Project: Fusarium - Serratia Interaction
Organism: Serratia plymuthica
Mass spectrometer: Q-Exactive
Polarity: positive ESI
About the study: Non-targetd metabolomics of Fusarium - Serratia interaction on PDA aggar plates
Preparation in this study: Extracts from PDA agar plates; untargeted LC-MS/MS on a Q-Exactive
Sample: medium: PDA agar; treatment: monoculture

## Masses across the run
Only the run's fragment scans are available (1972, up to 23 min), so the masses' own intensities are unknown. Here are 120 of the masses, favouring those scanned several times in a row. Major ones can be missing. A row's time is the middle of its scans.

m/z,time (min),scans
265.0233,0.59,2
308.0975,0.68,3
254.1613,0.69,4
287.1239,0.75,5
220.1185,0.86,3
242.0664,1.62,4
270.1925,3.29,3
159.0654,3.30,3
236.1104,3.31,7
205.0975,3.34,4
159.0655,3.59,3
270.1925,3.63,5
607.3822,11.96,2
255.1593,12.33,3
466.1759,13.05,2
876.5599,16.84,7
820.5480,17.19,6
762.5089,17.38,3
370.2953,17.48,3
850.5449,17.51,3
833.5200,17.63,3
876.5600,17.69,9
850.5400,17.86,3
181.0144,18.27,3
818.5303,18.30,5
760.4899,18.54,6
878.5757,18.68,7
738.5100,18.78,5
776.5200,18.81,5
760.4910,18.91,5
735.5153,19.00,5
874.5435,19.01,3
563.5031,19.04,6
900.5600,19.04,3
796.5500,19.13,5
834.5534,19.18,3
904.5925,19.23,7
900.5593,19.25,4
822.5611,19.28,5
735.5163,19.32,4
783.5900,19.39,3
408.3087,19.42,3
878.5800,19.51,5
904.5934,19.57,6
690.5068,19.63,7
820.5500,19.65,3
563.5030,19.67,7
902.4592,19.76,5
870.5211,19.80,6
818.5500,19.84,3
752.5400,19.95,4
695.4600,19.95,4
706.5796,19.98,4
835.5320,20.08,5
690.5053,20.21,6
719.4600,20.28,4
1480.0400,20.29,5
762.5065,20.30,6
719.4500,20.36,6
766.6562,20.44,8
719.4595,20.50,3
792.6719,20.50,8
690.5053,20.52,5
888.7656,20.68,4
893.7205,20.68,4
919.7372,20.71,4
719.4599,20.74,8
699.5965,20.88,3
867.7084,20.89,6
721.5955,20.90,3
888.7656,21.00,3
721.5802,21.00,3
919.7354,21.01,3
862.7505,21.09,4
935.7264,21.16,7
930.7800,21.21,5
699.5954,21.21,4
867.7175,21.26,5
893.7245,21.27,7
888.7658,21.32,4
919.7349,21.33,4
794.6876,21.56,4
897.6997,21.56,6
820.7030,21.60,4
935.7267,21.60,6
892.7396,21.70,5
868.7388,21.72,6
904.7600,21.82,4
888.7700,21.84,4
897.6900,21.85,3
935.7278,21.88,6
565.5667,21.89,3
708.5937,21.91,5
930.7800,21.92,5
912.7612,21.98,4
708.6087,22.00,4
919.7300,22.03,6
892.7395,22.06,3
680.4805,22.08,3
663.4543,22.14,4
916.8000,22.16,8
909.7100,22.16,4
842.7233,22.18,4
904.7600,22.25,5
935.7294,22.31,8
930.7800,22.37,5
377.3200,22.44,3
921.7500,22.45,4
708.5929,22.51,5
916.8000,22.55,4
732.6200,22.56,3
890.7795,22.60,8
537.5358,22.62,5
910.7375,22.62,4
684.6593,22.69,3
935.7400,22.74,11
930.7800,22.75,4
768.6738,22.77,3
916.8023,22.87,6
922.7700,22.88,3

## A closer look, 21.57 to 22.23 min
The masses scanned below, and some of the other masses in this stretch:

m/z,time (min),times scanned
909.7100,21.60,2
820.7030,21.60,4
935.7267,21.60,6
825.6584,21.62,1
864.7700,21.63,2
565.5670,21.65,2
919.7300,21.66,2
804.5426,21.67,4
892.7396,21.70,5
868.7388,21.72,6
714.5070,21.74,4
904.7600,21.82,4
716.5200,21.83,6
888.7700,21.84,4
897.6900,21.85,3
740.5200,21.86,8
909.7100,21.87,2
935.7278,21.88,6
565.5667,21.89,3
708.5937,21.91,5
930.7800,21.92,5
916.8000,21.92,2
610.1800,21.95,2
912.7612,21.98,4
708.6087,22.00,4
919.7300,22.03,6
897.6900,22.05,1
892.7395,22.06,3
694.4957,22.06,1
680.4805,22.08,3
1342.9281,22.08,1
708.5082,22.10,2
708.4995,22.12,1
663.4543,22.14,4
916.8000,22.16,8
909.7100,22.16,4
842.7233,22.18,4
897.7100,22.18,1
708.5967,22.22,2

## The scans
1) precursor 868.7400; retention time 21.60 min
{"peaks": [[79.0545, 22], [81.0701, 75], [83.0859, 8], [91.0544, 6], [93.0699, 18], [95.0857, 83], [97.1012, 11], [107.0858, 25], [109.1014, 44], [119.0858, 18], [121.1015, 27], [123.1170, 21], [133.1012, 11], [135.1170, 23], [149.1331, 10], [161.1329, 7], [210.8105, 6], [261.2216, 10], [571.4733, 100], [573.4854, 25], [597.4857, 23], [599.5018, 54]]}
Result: Lipid: TG 52:6 (C55H94O6, [M+NH4]+). Only the total of carbons and double bonds is known.
Peak assignments: 79.0545 C6H7+ | 81.0701 C6H9+ | 83.0859 C6H11+ | 91.0544 C7H7+ | 93.0699 C7H9+ | 95.0857 C7H11+ | 97.1012 C7H13+ | 107.0858 C8H11+ | 109.1014 C8H13+ | 119.0858 C9H11+ | 121.1015 C9H13+ | 123.1170 C9H15+ | 133.1012 C10H13+ | 135.1170 C10H15+ | 149.1331 C11H17+ | 161.1329 C12H17+ | 261.2216 C18H29O+ | 571.4733 C37H63O4+ | 573.4854 C37H65O4+ | 597.4857 C39H65O4+ | 599.5018 C39H67O4+

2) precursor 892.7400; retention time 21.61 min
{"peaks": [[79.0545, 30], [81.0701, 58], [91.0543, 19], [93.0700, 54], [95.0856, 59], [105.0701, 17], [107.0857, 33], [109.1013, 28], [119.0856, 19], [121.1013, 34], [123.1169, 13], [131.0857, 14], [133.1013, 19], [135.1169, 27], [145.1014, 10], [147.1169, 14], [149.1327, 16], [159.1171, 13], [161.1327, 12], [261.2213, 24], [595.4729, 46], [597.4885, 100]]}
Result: triacylglycerol; TG 54:8; C57H94O6; [M+NH4]+.
Peak assignments: 79.0545 C6H7+ | 81.0701 C6H9+ | 91.0543 C7H7+ | 93.0700 C7H9+ | 95.0856 C7H11+ | 105.0701 C8H9+ | 107.0857 C8H11+ | 109.1013 C8H13+ | 119.0856 C9H11+ | 121.1013 C9H13+ | 123.1169 C9H15+ | 131.0857 C10H11+ | 133.1013 C10H13+ | 135.1169 C10H15+ | 145.1014 C11H13+ | 147.1169 C11H15+ | 149.1327 C11H17+ | 159.1171 C12H15+ | 161.1327 C12H17+ | 261.2213 C18H29O+ | 595.4729 C39H63O4+ | 597.4885 C39H65O4+

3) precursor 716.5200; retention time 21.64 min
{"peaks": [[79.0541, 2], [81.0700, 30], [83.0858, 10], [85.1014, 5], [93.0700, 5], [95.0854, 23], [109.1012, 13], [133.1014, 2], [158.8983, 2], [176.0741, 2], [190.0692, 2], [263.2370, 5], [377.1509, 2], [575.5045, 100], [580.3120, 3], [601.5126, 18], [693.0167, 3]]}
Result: Fragments are those of a phosphatidylethanolamine. Mass fits PE 34:2, C39H74NO8P, as [M+H]+.
Peak assignments: 81.0700 C6H9+ | 83.0858 C6H11+ | 85.1014 C6H13+ | 93.0700 C7H9+ | 95.0854 C7H11+ | 109.1012 C8H13+ | 263.2370 C18H31O+ | 575.5045 C37H67O4+

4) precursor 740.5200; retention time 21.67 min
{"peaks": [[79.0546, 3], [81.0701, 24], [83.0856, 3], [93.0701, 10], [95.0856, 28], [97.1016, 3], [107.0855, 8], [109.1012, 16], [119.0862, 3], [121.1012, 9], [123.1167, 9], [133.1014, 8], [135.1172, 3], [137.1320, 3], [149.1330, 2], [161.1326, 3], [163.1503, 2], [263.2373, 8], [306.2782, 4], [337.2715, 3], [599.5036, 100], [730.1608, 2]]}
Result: Lipid: PE 36:4 (C41H74NO8P, [M+H]+).
Peak assignments: 81.0701 C6H9+ | 93.0701 C7H9+ | 95.0856 C7H11+ | 107.0855 C8H11+ | 109.1012 C8H13+ | 121.1012 C9H13+ | 123.1167 C9H15+ | 133.1014 C10H13+ | 263.2373 C18H31O+ | 306.2782 C20H36NO+ | 599.5036 C39H67O4+

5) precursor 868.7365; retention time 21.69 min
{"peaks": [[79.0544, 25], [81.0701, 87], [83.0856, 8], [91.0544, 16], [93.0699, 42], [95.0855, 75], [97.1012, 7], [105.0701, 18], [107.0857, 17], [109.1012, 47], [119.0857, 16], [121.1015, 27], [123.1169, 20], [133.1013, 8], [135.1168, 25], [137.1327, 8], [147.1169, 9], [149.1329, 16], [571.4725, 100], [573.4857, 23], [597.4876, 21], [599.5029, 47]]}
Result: Level 3: TG 52:6 | C55H94O6 | [M+NH4]+. Sum composition; the individual chains are not resolved.
Peak assignments: 79.0544 C6H7+ | 81.0701 C6H9+ | 83.0856 C6H11+ | 91.0544 C7H7+ | 93.0699 C7H9+ | 95.0855 C7H11+ | 97.1012 C7H13+ | 105.0701 C8H9+ | 107.0857 C8H11+ | 109.1012 C8H13+ | 119.0857 C9H11+ | 121.1015 C9H13+ | 123.1169 C9H15+ | 133.1013 C10H13+ | 135.1168 C10H15+ | 137.1327 C10H17+ | 147.1169 C11H15+ | 149.1329 C11H17+ | 571.4725 C37H63O4+ | 573.4857 C37H65O4+ | 597.4876 C39H65O4+ | 599.5029 C39H67O4+

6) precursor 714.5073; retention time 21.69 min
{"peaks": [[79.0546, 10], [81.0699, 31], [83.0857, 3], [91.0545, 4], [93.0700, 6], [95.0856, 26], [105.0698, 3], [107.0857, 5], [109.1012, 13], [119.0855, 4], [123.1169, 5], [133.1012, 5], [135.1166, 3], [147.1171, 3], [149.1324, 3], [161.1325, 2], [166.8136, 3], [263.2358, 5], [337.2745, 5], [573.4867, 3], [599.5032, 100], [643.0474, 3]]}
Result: Composition C39H73NO8P+; not identified further. Class: Glycerophospholipids.
Peak assignments: 79.0546 C6H7+ | 81.0699 C6H9+ | 91.0545 C7H7+ | 93.0700 C7H9+ | 95.0856 C7H11+ | 107.0857 C8H11+ | 109.1012 C8H13+ | 123.1169 C9H15+ | 133.1012 C10H13+ | 337.2745 C21H37O3+

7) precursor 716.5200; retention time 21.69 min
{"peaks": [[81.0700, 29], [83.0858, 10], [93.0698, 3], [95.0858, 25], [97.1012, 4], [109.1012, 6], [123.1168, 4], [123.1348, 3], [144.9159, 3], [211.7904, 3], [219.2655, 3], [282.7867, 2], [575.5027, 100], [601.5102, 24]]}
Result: phosphatidylethanolamine; PE 34:2; C39H74NO8P; [M+H]+.
Peak assignments: 81.0700 C6H9+ | 83.0858 C6H11+ | 95.0858 C7H11+ | 97.1012 C7H13+ | 109.1012 C8H13+ | 123.1168 C9H15+ | 575.5027 C37H67O4+

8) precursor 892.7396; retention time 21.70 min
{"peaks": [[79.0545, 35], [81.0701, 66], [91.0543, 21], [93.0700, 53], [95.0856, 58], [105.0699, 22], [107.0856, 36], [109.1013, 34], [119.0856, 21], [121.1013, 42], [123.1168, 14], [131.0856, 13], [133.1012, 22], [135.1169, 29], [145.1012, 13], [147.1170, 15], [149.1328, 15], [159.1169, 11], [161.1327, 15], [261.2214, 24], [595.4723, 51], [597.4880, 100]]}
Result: Lipid: TG 54:8 (C57H94O6, [M+NH4]+).
Peak assignments: 79.0545 C6H7+ | 81.0701 C6H9+ | 91.0543 C7H7+ | 93.0700 C7H9+ | 95.0856 C7H11+ | 105.0699 C8H9+ | 107.0856 C8H11+ | 109.1013 C8H13+ | 119.0856 C9H11+ | 121.1013 C9H13+ | 123.1168 C9H15+ | 131.0856 C10H11+ | 133.1012 C10H13+ | 135.1169 C10H15+ | 145.1012 C11H13+ | 147.1170 C11H15+ | 149.1328 C11H17+ | 159.1169 C12H15+ | 161.1327 C12H17+ | 261.2214 C18H29O+ | 595.4723 C39H63O4+ | 597.4880 C39H65O4+

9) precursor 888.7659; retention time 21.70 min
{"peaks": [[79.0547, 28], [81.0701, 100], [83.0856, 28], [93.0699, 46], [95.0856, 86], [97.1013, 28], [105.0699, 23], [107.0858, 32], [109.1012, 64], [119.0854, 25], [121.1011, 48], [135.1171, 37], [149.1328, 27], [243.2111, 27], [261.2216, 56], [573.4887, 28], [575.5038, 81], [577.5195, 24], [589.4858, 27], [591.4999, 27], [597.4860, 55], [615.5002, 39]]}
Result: Tentative composition C55H102NO7+.
Peak assignments: 79.0547 C6H7+ | 81.0701 C6H9+ | 83.0856 C6H11+ | 93.0699 C7H9+ | 95.0856 C7H11+ | 97.1013 C7H13+ | 105.0699 C8H9+ | 107.0858 C8H11+ | 109.1012 C8H13+ | 119.0854 C9H11+ | 121.1011 C9H13+ | 135.1171 C10H15+ | 149.1328 C11H17+ | 243.2111 C18H27+ | 261.2216 C18H29O+ | 573.4887 C37H65O4+ | 575.5038 C37H67O4+ | 577.5195 C37H69O4+ | 589.4858 C37H65O5+ | 591.4999 C37H67O5+ | 615.5002 C39H67O5+

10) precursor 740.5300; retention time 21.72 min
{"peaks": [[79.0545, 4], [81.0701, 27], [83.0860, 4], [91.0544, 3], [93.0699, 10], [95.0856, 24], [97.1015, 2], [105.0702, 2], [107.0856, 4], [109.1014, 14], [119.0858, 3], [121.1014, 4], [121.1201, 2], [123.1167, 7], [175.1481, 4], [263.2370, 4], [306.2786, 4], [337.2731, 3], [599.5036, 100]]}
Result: Ranked ion formulas (unconfirmed): C41H74NO10+ 0.77. Assuming C41H74NO10+: fragments: 599.5036 C39H67O4+, 263.2370 C18H31O+, 123.1167 C9H15+, 121.1014 C9H13+, 109.1014 C8H13+, 107.0856 C8H11+, 95.0856 C7H11+, 93.0699 C7H9+, 81.0701 C6H9+, 79.0545 C6H7+.

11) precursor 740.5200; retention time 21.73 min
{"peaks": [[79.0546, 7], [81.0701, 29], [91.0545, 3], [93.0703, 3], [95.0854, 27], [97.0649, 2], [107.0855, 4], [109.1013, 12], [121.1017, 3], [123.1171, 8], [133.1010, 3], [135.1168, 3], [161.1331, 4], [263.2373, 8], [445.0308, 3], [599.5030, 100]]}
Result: phosphatidylethanolamine; PE 36:4; C41H74NO8P; [M+H]+.
Peak assignments: 79.0546 C6H7+ | 81.0701 C6H9+ | 95.0854 C7H11+ | 107.0855 C8H11+ | 109.1013 C8H13+ | 123.1171 C9H15+ | 263.2373 C18H31O+ | 599.5030 C39H67O4+

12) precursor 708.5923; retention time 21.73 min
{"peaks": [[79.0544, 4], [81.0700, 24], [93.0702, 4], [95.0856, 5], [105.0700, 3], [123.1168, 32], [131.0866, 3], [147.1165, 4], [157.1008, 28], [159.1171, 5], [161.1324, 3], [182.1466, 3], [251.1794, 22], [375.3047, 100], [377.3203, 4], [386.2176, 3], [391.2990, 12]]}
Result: C46H78NO4+; most likely C46H74O4 as [M+NH4]+. No structure assigned. Class: Steroids and steroid derivatives.
Peak assignments: 81.0700 C6H9+ | 95.0856 C7H11+ | 123.1168 C9H15+ | 157.1008 C12H13+ | 159.1171 C12H15+ | 251.1794 C19H23+ | 375.3047 C28H39+ | 377.3203 C28H41+ | 391.2990 C28H39O+

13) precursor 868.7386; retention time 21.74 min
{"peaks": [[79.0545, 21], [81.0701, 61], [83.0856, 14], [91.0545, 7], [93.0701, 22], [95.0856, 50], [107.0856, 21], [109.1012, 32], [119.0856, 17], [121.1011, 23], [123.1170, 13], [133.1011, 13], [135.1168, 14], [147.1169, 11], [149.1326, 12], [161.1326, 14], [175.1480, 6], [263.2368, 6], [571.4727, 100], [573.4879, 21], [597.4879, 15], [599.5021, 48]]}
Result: triacylglycerol; TG 52:6; C55H94O6; [M+NH4]+.
Peak assignments: 79.0545 C6H7+ | 81.0701 C6H9+ | 83.0856 C6H11+ | 91.0545 C7H7+ | 93.0701 C7H9+ | 95.0856 C7H11+ | 107.0856 C8H11+ | 109.1012 C8H13+ | 119.0856 C9H11+ | 121.1011 C9H13+ | 123.1170 C9H15+ | 133.1011 C10H13+ | 135.1168 C10H15+ | 147.1169 C11H15+ | 149.1326 C11H17+ | 161.1326 C12H17+ | 175.1480 C13H19+ | 263.2368 C18H31O+ | 571.4727 C37H63O4+ | 573.4879 C37H65O4+ | 597.4879 C39H65O4+ | 599.5021 C39H67O4+

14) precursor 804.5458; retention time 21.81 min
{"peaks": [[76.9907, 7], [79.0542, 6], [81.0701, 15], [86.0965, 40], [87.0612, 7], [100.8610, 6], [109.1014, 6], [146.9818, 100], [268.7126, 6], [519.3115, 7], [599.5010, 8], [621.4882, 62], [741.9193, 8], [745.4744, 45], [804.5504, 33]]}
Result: C44H80NNaO8P+; most likely C44H80NO8P as [M+Na]+. No structure assigned. Class: Glycerophospholipids.
Peak assignments: 79.0542 C6H7+ | 81.0701 C6H9+ | 86.0965 C5H12N+ | 109.1014 C8H13+ | 146.9818 C2H5NaO4P+ | 804.5504 precursor

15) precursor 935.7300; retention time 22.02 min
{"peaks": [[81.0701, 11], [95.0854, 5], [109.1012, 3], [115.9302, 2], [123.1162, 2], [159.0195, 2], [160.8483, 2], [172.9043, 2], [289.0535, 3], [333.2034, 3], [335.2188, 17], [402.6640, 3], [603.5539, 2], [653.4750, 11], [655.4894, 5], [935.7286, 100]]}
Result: Tentative composition C57H100NaO8+.
Peak assignments: 81.0701 C6H9+ | 95.0854 C7H11+ | 109.1012 C8H13+ | 123.1162 C9H15+ | 333.2034 C18H30NaO4+ | 335.2188 C18H32NaO4+ | 603.5539 C36H75O6+ | 655.4894 C39H68NaO6+ | 935.7286 precursor

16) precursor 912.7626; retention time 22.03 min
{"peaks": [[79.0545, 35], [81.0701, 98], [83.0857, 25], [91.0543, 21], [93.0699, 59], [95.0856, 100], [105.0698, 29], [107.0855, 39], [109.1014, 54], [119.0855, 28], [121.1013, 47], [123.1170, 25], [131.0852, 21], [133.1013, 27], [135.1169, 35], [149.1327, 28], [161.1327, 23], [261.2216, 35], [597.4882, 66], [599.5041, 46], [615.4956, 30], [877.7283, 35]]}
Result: Composition C55H103NNaO7+; not identified further. This ion alone may not settle the call.
Peak assignments: 79.0545 C6H7+ | 81.0701 C6H9+ | 83.0857 C6H11+ | 91.0543 C7H7+ | 93.0699 C7H9+ | 95.0856 C7H11+ | 105.0698 C8H9+ | 107.0855 C8H11+ | 109.1014 C8H13+ | 119.0855 C9H11+ | 121.1013 C9H13+ | 123.1170 C9H15+ | 131.0852 C10H11+ | 133.1013 C10H13+ | 135.1169 C10H15+ | 149.1327 C11H17+ | 161.1327 C12H17+ | 261.2216 C18H29O+ | 597.4882 C37H66NaO4+ | 615.4956 C37H68NaO5+

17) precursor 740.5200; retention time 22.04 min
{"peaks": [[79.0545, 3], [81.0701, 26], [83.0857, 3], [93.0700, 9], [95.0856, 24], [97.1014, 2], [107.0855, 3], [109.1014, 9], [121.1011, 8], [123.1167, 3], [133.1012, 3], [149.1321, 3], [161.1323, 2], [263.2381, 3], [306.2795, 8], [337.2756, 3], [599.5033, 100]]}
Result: Level 3: PE 36:4 | C41H74NO8P | [M+H]+.
Peak assignments: 81.0701 C6H9+ | 93.0700 C7H9+ | 95.0856 C7H11+ | 109.1014 C8H13+ | 121.1011 C9H13+ | 306.2795 C20H36NO+ | 599.5033 C39H67O4+

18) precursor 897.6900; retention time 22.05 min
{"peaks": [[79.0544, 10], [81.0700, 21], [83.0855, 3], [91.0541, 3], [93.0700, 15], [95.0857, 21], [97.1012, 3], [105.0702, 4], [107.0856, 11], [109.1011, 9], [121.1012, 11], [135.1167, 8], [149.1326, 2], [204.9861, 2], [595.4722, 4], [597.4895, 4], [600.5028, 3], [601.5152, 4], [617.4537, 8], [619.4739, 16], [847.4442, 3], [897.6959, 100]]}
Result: C57H94NaO6+; most likely C57H94O6 as [M+Na]+. No structure assigned. Class: Glycerolipids.
Peak assignments: 79.0544 C6H7+ | 81.0700 C6H9+ | 83.0855 C6H11+ | 91.0541 C7H7+ | 93.0700 C7H9+ | 95.0857 C7H11+ | 97.1012 C7H13+ | 105.0702 C8H9+ | 107.0856 C8H11+ | 109.1011 C8H13+ | 121.1012 C9H13+ | 135.1167 C10H15+ | 149.1326 C11H17+ | 597.4895 C39H65O4+ | 601.5152 C37H70NaO4+ | 617.4537 C39H62NaO4+ | 619.4739 C41H63O4+ | 897.6959 precursor

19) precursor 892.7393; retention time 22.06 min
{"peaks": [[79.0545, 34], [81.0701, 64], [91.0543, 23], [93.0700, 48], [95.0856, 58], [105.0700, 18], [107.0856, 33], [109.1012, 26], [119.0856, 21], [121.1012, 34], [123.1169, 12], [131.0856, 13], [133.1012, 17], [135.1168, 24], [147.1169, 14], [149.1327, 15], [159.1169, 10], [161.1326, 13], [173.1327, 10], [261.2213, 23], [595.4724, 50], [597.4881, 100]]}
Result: Lipid: TG 54:8 (C57H94O6, [M+NH4]+). Sum composition; the individual chains are not resolved.
Peak assignments: 79.0545 C6H7+ | 81.0701 C6H9+ | 91.0543 C7H7+ | 93.0700 C7H9+ | 95.0856 C7H11+ | 105.0700 C8H9+ | 107.0856 C8H11+ | 109.1012 C8H13+ | 119.0856 C9H11+ | 121.1012 C9H13+ | 123.1169 C9H15+ | 131.0856 C10H11+ | 133.1012 C10H13+ | 135.1168 C10H15+ | 147.1169 C11H15+ | 149.1327 C11H17+ | 159.1169 C12H15+ | 161.1326 C12H17+ | 173.1327 C13H17+ | 261.2213 C18H29O+ | 595.4724 C39H63O4+ | 597.4881 C39H65O4+

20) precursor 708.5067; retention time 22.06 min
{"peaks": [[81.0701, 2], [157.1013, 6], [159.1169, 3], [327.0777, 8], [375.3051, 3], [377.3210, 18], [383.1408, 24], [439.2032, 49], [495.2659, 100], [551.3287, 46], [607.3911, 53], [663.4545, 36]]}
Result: Ranked ion formulas (unconfirmed): C37H76NO7P2+ 0.10. By mass alone: 157.1013 C12H13+.

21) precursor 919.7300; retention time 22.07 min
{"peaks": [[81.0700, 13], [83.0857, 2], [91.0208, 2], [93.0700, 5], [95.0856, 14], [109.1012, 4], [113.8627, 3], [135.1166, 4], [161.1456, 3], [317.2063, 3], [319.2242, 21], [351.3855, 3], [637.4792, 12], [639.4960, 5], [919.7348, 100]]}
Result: Tentative composition C57H100NaO7+.
Peak assignments: 81.0700 C6H9+ | 83.0857 C6H11+ | 93.0700 C7H9+ | 95.0856 C7H11+ | 109.1012 C8H13+ | 135.1166 C10H15+ | 319.2242 C18H32NaO3+ | 637.4792 C39H66NaO5+ | 919.7348 precursor

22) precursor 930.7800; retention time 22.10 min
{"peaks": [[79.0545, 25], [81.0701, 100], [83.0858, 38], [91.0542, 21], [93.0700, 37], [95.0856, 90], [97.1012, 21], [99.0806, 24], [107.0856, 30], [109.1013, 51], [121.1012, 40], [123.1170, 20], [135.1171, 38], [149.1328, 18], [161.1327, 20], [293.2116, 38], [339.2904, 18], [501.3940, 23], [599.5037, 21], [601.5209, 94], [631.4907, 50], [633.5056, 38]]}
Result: Tentative composition C57H104NO8+. This ion alone may not settle the call.
Peak assignments: 79.0545 C6H7+ | 81.0701 C6H9+ | 83.0858 C6H11+ | 91.0542 C7H7+ | 93.0700 C7H9+ | 95.0856 C7H11+ | 97.1012 C7H13+ | 99.0806 C6H11O+ | 107.0856 C8H11+ | 109.1013 C8H13+ | 121.1012 C9H13+ | 123.1170 C9H15+ | 135.1171 C10H15+ | 149.1328 C11H17+ | 161.1327 C12H17+ | 293.2116 C18H29O3+ | 339.2904 C21H39O3+ | 501.3940 C32H53O4+ | 599.5037 C39H67O4+ | 601.5209 C39H69O4+ | 631.4907 C39H67O6+

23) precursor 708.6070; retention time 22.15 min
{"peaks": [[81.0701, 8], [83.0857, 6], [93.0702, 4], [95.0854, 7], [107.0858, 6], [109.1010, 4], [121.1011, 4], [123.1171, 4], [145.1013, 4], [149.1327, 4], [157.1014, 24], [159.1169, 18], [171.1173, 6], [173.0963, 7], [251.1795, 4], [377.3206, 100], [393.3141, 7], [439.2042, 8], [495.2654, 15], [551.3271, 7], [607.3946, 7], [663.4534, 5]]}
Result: Ranked ion formulas (unconfirmed): C50H78NO+ 0.08. By mass alone: 171.1173 C13H15+, 159.1169 C12H15+, 157.1014 C12H13+, 107.0858 C8H11+, 95.0854 C7H11+, 83.0857 C6H11+, 81.0701 C6H9+.

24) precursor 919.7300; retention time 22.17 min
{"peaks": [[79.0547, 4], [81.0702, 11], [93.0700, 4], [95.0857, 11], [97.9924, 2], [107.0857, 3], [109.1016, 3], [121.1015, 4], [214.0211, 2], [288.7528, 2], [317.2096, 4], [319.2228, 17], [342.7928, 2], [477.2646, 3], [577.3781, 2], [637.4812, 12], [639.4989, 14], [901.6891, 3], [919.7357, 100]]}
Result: Composition C57H100NaO7+; not identified further. Class: Glycerolipids.
Peak assignments: 79.0547 C6H7+ | 81.0702 C6H9+ | 93.0700 C7H9+ | 95.0857 C7H11+ | 107.0857 C8H11+ | 109.1016 C8H13+ | 121.1015 C9H13+ | 317.2096 C18H30NaO3+ | 919.7357 precursor

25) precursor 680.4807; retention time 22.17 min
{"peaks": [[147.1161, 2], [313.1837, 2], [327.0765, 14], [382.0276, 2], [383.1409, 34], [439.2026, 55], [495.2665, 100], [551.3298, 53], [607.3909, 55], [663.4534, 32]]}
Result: [M+NH4]+ of C42H63O4P, probably Tris(2,4-di-tert-butylphenyl)phosphate, CC(C)(C)c1ccc(OP(=O)(Oc2ccc(C(C)(C)C)cc2C(C)(C)C)Oc2ccc(C(C)(C)C)cc2C(C)(C)C)c(C(C)(C)C)c1. Class: Organic phosphoric acids and derivatives.
Possible structures for C42H63O4P [M+NH4]+ (probability): 0.84 Tris(2,4-di-tert-butylphenyl)phosphate, CC(C)(C)c1ccc(OP(=O)(Oc2ccc(C(C)(C)C)cc2C(C)(C)C)Oc2ccc(C(C)(C)C)cc2C(C)(C)C)c(C(C)(C)C)c1 | 0.16 none of these
Peak assignments: 383.1409 C22H24O4P+ | 439.2026 C26H32O4P+ | 495.2665 C30H40O4P+ | 551.3298 C34H48O4P+ | 607.3909 C38H56O4P+ | 663.4534 C42H64O4P+

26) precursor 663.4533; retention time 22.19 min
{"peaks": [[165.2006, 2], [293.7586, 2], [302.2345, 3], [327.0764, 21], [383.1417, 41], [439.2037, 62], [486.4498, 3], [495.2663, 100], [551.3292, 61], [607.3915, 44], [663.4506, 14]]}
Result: Appears at about the same time as scan 25, and together they fit one molecule, C42H63O4P, as [M+NH4]+ there and [M+H]+ here. Neutral formula C42H63O4P ([M+H]+); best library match Tris(2,4-di-tert-butylphenyl)phosphate, SMILES CC(C)(C)c1ccc(OP(=O)(Oc2ccc(C(C)(C)C)cc2C(C)(C)C)Oc2ccc(C(C)(C)C)cc2C(C)(C)C)c(C(C)(C)C)c1. Compound class: Organic acids and derivatives / Organic phosphoric acids and derivatives.
Peak assignments: 383.1417 C22H24O4P+ | 439.2037 C26H32O4P+ | 495.2663 C30H40O4P+ | 551.3292 C34H48O4P+ | 607.3915 C38H56O4P+ | 663.4506 precursor

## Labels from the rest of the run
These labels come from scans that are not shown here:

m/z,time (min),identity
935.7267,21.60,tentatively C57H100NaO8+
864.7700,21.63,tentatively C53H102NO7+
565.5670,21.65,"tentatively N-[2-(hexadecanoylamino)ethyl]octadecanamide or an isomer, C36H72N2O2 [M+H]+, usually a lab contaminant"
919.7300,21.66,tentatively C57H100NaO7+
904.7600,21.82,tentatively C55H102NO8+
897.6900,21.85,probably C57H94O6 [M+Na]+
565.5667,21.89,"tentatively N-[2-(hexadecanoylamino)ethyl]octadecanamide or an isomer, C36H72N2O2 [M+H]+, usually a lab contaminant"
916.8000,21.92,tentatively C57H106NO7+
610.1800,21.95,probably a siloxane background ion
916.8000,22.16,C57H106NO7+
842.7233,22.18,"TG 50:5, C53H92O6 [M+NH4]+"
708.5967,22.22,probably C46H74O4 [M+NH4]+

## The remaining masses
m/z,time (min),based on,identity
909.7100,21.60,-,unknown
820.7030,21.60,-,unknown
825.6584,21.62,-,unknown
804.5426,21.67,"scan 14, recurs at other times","probably C44H80NO8P [M+Na]+ (perhaps background, or a peak's tail)"
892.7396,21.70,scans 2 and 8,"TG 54:8, C57H94O6 [M+NH4]+"
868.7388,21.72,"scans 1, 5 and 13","TG 52:6, C55H94O6 [M+NH4]+"
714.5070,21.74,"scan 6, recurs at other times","C39H73NO8P+ (perhaps background, or a peak's tail)"
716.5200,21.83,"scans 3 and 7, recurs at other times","PE 34:2, C39H74NO8P [M+H]+ (perhaps background, or a peak's tail)"
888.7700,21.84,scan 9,tentatively C55H102NO7+
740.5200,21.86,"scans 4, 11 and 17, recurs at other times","PE 36:4, C41H74NO8P [M+H]+ (perhaps background, or a peak's tail)"
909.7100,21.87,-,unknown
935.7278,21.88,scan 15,tentatively C57H100NaO8+
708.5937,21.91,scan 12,probably C46H74O4 [M+NH4]+
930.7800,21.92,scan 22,tentatively C57H104NO8+
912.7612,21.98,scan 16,probably C55H103NNaO7+
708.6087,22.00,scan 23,unknown
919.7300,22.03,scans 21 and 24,tentatively C57H100NaO7+
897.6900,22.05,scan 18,probably C57H94O6 [M+Na]+
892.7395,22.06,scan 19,"TG 54:8, C57H94O6 [M+NH4]+"
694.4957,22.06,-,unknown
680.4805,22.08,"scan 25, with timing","probably [M+NH4]+ of the molecule that gives 663.4543 (putatively Tris(2,4-di-tert-butylphenyl)phosphate), usually a lab contaminant"
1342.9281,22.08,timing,"probably [2M+NH4]+ of the molecule that gives 663.4543 (putatively Tris(2,4-di-tert-butylphenyl)phosphate), usually a lab contaminant"
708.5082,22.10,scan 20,unknown
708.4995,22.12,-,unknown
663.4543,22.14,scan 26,"putatively Tris(2,4-di-tert-butylphenyl)phosphate, C42H63O4P [M+H]+, usually a lab contaminant"
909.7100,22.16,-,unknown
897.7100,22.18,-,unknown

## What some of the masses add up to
- At 22.14 min, 3 masses probably come from one molecule, putatively Tris(2,4-di-tert-butylphenyl)phosphate (C42H63O4P), usually a lab contaminant: 663.4543 [M+H]+, 680.4805 [M+NH4]+ and 1342.9281 [2M+NH4]+.